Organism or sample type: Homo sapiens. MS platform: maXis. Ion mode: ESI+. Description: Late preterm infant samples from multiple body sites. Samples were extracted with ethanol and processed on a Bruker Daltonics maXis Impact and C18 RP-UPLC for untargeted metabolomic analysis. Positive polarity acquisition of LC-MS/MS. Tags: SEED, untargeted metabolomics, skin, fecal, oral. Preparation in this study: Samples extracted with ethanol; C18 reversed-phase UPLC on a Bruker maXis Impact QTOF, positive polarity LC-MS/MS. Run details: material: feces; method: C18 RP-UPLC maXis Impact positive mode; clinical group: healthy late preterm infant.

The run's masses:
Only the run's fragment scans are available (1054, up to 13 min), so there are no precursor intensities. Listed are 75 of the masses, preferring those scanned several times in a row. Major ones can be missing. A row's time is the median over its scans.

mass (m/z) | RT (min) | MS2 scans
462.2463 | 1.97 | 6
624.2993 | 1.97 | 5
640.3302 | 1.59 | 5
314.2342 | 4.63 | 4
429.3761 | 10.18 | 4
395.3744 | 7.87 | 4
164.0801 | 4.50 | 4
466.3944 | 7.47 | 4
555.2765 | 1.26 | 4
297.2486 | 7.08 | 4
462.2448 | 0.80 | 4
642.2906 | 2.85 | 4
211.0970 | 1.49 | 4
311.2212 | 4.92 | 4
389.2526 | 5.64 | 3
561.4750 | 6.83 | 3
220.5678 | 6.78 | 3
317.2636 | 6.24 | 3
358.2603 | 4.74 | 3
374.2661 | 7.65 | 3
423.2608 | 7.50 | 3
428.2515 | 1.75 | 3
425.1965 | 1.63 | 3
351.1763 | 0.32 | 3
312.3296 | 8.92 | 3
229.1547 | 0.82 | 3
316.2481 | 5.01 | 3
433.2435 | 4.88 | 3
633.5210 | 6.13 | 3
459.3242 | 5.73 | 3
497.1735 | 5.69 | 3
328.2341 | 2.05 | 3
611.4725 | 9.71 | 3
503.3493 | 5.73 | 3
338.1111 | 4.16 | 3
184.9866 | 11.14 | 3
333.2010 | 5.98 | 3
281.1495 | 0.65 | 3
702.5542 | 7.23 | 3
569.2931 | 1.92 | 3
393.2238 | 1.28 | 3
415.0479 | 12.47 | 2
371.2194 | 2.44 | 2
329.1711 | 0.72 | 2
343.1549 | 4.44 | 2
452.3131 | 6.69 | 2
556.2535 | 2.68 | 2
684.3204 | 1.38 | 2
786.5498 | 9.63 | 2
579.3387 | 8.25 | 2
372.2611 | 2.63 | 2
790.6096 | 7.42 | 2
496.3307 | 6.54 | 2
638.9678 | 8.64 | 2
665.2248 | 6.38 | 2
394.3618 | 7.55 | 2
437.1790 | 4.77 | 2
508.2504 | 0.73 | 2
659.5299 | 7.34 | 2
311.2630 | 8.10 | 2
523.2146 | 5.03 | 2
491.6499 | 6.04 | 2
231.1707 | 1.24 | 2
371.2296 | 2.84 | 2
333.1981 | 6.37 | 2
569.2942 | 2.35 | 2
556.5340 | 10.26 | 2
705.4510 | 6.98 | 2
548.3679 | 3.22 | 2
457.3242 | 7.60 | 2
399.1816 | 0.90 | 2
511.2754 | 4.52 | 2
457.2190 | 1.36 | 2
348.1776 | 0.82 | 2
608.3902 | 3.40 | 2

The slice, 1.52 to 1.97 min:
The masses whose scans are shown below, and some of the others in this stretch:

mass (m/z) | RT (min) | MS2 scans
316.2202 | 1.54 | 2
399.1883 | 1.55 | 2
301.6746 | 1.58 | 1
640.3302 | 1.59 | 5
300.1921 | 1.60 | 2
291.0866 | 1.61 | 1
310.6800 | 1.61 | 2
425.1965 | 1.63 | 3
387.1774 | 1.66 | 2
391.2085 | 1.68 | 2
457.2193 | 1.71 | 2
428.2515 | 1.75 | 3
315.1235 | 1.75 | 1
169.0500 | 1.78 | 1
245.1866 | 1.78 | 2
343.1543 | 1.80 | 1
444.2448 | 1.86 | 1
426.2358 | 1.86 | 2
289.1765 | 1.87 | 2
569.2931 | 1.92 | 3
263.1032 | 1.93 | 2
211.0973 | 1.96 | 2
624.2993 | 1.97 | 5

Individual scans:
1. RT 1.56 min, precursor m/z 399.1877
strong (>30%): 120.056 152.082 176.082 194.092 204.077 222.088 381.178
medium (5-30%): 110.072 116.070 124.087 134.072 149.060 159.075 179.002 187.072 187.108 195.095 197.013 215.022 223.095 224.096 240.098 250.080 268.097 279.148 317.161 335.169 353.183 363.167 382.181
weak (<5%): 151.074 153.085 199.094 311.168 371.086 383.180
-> Precursor loses H2O to 381.178, 2 H2O to 363.167, CH2O2 + H2O to 335.169. Tentative formulas, best first: C21H24FN4O3+, score 0.80; C17H27N4O7+, score 0.12. If right, neutral C21H23FN4O3, [M+H]+. If C21H24FN4O3+: assigned ions: 381.178 C21H22FN4O2+, 363.167 C21H20FN4O+, 353.183 C20H22FN4O+, 335.169 C20H20FN4+, 317.161 C16H21N4O3+, 268.097 C16H14NO3+, 250.080 C15H9FN3+, 223.095 C16H12F+, 222.088 C10H12N3O3+, 199.094 C14H12F+, 187.108 C8H15N2O3+, 176.082 C9H10N3O+.

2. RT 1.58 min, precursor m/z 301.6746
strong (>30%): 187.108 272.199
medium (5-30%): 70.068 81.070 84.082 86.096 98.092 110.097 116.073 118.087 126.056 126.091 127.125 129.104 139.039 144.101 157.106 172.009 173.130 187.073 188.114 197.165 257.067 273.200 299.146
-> Small ions: 86.096 C5H12N+, 84.082 C5H10N+.

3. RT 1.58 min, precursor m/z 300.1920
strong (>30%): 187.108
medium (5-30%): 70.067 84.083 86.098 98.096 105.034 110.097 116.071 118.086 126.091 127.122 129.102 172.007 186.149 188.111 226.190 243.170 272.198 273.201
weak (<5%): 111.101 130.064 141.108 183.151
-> Likely formula C14H25N3O4 ([M+H]+, ion C14H26N3O4+). A better scan would help confirm this. Confidence 0.92.
Peak assignments: m/z 272.198 C13H26N3O3+ (loss of CO) | m/z 243.170 C12H23N2O3+ (loss of C2H3NO) | m/z 226.190 C12H24N3O+ (loss of C2H2O3) | m/z 187.108 C8H15N2O3+ | m/z 186.149 C10H20NO2+ | m/z 183.151 C10H19N2O+ | m/z 129.102 C6H13N2O+ | m/z 126.091 C7H12NO+ | m/z 118.086 C5H12NO2+ | m/z 116.071 C5H10NO2+ | m/z 110.097 C7H12N+ | m/z 105.034 C7H5O+ | m/z 98.096 C6H12N+ | m/z 86.098 C5H12N+ | m/z 84.083 C5H10N+ | m/z 70.067 C4H8N+

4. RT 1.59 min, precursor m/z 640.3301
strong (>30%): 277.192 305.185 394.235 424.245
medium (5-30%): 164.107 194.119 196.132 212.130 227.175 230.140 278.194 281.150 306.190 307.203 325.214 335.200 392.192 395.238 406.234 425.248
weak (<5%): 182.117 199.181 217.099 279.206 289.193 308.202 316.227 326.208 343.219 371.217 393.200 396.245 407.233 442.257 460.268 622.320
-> Tentative formulas, best first: C39H46NO7+, score 0.51. If C39H46NO7+: peaks explained: 622.320 C39H44NO6+, 392.192 C24H26NO4+, 335.200 C23H27O2+, 230.140 C11H20NO4+, 212.130 C11H18NO3+, 196.132 C11H18NO2+, 194.119 C11H16NO2+, 164.107 C10H14NO+.

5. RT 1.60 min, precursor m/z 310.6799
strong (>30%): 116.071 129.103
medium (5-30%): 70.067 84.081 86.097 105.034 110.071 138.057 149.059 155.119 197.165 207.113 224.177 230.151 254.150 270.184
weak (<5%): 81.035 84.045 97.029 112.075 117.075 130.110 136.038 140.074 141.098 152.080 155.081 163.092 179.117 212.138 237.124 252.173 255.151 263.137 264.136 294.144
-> Small ions: 86.097 C5H12N+, 84.081 C5H10N+, 70.067 C4H8N+.

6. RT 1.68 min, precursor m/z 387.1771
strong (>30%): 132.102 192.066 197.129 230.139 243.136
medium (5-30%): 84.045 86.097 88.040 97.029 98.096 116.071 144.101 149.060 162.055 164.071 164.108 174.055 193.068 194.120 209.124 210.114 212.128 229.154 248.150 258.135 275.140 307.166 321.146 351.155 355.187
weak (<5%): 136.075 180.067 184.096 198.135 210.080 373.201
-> Precursor loses 2 H2O to 351.155. Small ions: 116.071 C5H10NO2+, 98.096 C6H12N+, 88.040 C3H6NO2+, 86.097 C5H12N+. Tentative formulas, best first: C17H27N2O8+, score 0.10.

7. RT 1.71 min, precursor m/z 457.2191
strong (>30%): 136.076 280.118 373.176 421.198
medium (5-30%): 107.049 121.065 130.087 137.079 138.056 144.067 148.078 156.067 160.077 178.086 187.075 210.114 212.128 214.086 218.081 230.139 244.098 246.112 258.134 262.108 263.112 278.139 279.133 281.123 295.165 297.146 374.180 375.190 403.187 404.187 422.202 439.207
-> Likely formula C21H32N2O9 ([M+H]+, ion C21H33N2O9+). Confidence 0.90. Likely class: Carboxylic acids and derivatives.
Peak assignments: m/z 439.207 C21H31N2O8+ (loss of H2O) | m/z 421.198 C21H29N2O7+ (loss of 2 H2O) | m/z 403.187 C21H27N2O6+ (loss of 3 H2O) | m/z 373.176 C20H25N2O5+ | m/z 297.146 C14H21N2O5+ | m/z 295.165 C15H23N2O4+ | m/z 280.118 C14H18NO5+ | m/z 279.133 C14H19N2O4+ | m/z 278.139 C15H20NO4+ | m/z 262.108 C14H16NO4+ | m/z 258.134 C12H20NO5+ | m/z 246.112 C14H16NO3+ | m/z 244.098 C14H14NO3+ | m/z 230.139 C11H20NO4+ | m/z 218.081 C12H12NO3+ | m/z 214.086 C13H12NO2+ | m/z 212.128 C11H18NO3+ | m/z 210.114 C11H16NO3+ | m/z 187.075 C12H11O2+ | m/z 178.086 C10H12NO2+ | m/z 160.077 C10H10NO+ | m/z 156.067 C7H10NO3+ | m/z 148.078 C9H10NO+ | m/z 144.067 C6H10NO3+ | m/z 138.056 C7H8NO2+ | m/z 136.076 C8H10NO+ | m/z 130.087 C6H12NO2+ | m/z 121.065 C8H9O+ | m/z 107.049 C7H7O+

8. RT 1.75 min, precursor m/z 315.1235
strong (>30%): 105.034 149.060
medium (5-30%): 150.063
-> Tentatively Diethylene glycol dibenzoate, O=C(OCCOCCOC(=O)c1ccccc1)c1ccccc1 (C18H18O5, [M+H]+). Confidence 0.56.
Peak assignments: m/z 149.060 C9H9O2+ | m/z 105.034 C7H5O+
Chance of each structure for C18H18O5 [M+H]+: Diethylene glycol dibenzoate, O=C(OCCOCCOC(=O)c1ccccc1)c1ccccc1: 56% | none of these: 44%

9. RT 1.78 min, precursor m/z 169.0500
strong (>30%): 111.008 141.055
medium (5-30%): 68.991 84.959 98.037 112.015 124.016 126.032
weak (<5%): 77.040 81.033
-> Tentatively 2,6-Dimethoxyquinone, COC1=CC(=O)C=C(OC)C1=O (C8H8O4, [M+H]+). Confidence 0.60. Likely class: Organooxygen compounds.
Peak assignments: m/z 141.055 C7H9O3+ (loss of CO) | m/z 111.008 C5H3O3+ (loss of C3H6O) | m/z 81.033 C5H5O+ (loss of C3H4O3)
Chance of each structure for C8H8O4 [M+H]+: 2,6-Dimethoxyquinone, COC1=CC(=O)C=C(OC)C1=O: 60% | 2,5-Dimethoxy-1,4-benzoquinone, COC1=CC(=O)C(OC)=CC1=O: 14% | 4,5-dimethoxycyclohexa-3,5-diene-1,2-dione, COC1=CC(=O)C(=O)C=C1OC: 5% | 3,5-dimethoxycyclohexa-3,5-diene-1,2-dione, COC1=CC(=O)C(=O)C(OC)=C1: 4% | none of these: 17%

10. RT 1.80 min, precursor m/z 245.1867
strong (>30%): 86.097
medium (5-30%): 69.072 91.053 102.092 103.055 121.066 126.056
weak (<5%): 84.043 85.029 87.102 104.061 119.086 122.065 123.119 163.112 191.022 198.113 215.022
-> Likely formula C12H24N2O3 ([M+H]+, ion C12H25N2O3+). Confidence 0.82. Likely class: Carboxylic acids and derivatives.
Peak assignments: m/z 126.056 C6H8NO2+ | m/z 121.066 C8H9O+ | m/z 103.055 C8H7+ | m/z 102.092 C5H12NO+ | m/z 91.053 C7H7+ | m/z 86.097 C5H12N+ | m/z 69.072 C5H9+

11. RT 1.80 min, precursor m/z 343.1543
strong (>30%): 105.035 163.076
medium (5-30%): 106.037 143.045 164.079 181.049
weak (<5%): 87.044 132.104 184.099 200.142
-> Tentatively Di(propylene glycol) dibenzoate, CC(COCC(C)OC(=O)c1ccccc1)OC(=O)c1ccccc1 (C20H22O5, [M+H]+). Confidence 0.60. Likely class: Benzene and substituted derivatives.
Peak assignments: m/z 181.049 C9H9O4+ | m/z 163.076 C10H11O2+ | m/z 105.035 C7H5O+
Chance of each structure for C20H22O5 [M+H]+: Di(propylene glycol) dibenzoate, CC(COCC(C)OC(=O)c1ccccc1)OC(=O)c1ccccc1: 60% | 2-(2-benzoyloxypropoxy)propyl benzoate, CC(COC(=O)c1ccccc1)OCC(C)OC(=O)c1ccccc1: 11% | 3-(3-benzoyloxypropoxy)propyl benzoate, O=C(OCCCOCCCOC(=O)c1ccccc1)c1ccccc1: 10% | 2-(1-benzoyloxypropan-2-yloxy)propyl benzoate, CC(COC(=O)c1ccccc1)OC(C)COC(=O)c1ccccc1: 9% | none of these: 10%

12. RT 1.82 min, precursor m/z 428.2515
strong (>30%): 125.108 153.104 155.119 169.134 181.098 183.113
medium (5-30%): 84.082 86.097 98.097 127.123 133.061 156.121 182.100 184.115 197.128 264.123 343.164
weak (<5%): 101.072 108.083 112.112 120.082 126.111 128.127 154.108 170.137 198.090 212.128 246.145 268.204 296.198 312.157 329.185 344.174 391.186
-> Likely formula C19H33N5O6 ([M+H]+, ion C19H34N5O6+). Confidence 0.85. Likely class: Carboxylic acids and derivatives.
Peak assignments: m/z 343.164 C14H23N4O6+ (loss of C5H11N) | m/z 246.145 C10H20N3O4+ | m/z 183.113 C9H15N2O2+ | m/z 181.098 C9H13N2O2+ | m/z 169.134 C9H17N2O+ | m/z 155.119 C8H15N2O+ | m/z 153.104 C8H13N2O+ | m/z 133.061 C4H9N2O3+ | m/z 127.123 C7H15N2+ | m/z 125.108 C7H13N2+ | m/z 120.082 C8H10N+ | m/z 98.097 C6H12N+ | m/z 86.097 C5H12N+ | m/z 84.082 C5H10N+

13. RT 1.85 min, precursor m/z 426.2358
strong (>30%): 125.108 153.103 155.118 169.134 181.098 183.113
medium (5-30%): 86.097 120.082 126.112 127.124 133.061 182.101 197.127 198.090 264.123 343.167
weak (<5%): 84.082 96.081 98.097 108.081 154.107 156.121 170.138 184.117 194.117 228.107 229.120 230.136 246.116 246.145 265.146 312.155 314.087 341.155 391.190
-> Small ions: 127.124 C7H15N2+, 86.097 C5H12N+.

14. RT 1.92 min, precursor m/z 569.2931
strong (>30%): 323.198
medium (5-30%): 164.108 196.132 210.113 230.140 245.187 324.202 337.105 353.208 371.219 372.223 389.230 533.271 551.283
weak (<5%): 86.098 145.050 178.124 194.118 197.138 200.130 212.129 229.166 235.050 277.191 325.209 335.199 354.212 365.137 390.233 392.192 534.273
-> Precursor loses C6H12O6 to 389.230, C12H20O10 to 245.187. Tentative formulas, best first: C24H45N2O13+, score 0.19.

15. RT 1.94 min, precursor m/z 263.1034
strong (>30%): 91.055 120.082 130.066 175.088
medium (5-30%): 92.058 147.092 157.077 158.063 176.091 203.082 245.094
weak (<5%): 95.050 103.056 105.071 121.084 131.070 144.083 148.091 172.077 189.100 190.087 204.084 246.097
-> [M+H]+ of C13H14N2O4; probably O=C(O)CC1NC(=O)C(Cc2ccccc2)NC1=O or a near isomer. Confidence 0.71. Likely class: Carboxylic acids and derivatives.
Peak assignments: m/z 245.094 C13H13N2O3+ (loss of H2O) | m/z 203.082 C11H11N2O2+ (loss of C2H4O2) | m/z 175.088 C10H11N2O+ (loss of C3H4O3) | m/z 158.063 C10H8NO+ | m/z 157.077 C10H9N2+ | m/z 147.092 C9H11N2+ | m/z 130.066 C9H8N+ | m/z 120.082 C8H10N+ | m/z 103.056 C8H7+ | m/z 91.055 C7H7+

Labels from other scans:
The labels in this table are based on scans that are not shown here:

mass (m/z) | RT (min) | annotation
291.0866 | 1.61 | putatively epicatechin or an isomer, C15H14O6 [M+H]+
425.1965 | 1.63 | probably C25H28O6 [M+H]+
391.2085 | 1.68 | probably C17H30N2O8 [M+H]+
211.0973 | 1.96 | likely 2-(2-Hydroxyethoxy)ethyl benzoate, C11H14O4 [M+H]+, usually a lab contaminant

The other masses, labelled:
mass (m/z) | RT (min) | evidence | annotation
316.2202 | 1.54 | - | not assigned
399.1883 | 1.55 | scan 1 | not assigned
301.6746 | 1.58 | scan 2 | not assigned
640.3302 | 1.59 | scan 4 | not assigned
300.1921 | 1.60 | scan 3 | probably C14H25N3O4 [M+H]+
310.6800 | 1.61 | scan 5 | not assigned
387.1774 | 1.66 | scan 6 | not assigned
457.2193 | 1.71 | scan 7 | probably C21H32N2O9 [M+H]+
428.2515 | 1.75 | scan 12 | probably C19H33N5O6 [M+H]+
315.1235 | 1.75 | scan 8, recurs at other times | tentatively Diethylene glycol dibenzoate, C18H18O5 [M+H]+, usually a lab contaminant (perhaps background, or a peak's tail)
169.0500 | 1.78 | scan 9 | tentatively 2,6-Dimethoxyquinone, C8H8O4 [M+H]+
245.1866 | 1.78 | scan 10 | probably C12H24N2O3 [M+H]+
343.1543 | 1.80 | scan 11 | tentatively Di(propylene glycol) dibenzoate, C20H22O5 [M+H]+, usually a lab contaminant
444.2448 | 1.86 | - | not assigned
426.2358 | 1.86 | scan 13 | not assigned
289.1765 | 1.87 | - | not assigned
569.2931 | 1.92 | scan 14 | not assigned
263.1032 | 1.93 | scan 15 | likely O=C(O)CC1NC(=O)C(Cc2ccccc2)NC1=O or an isomer, C13H14N2O4 [M+H]+
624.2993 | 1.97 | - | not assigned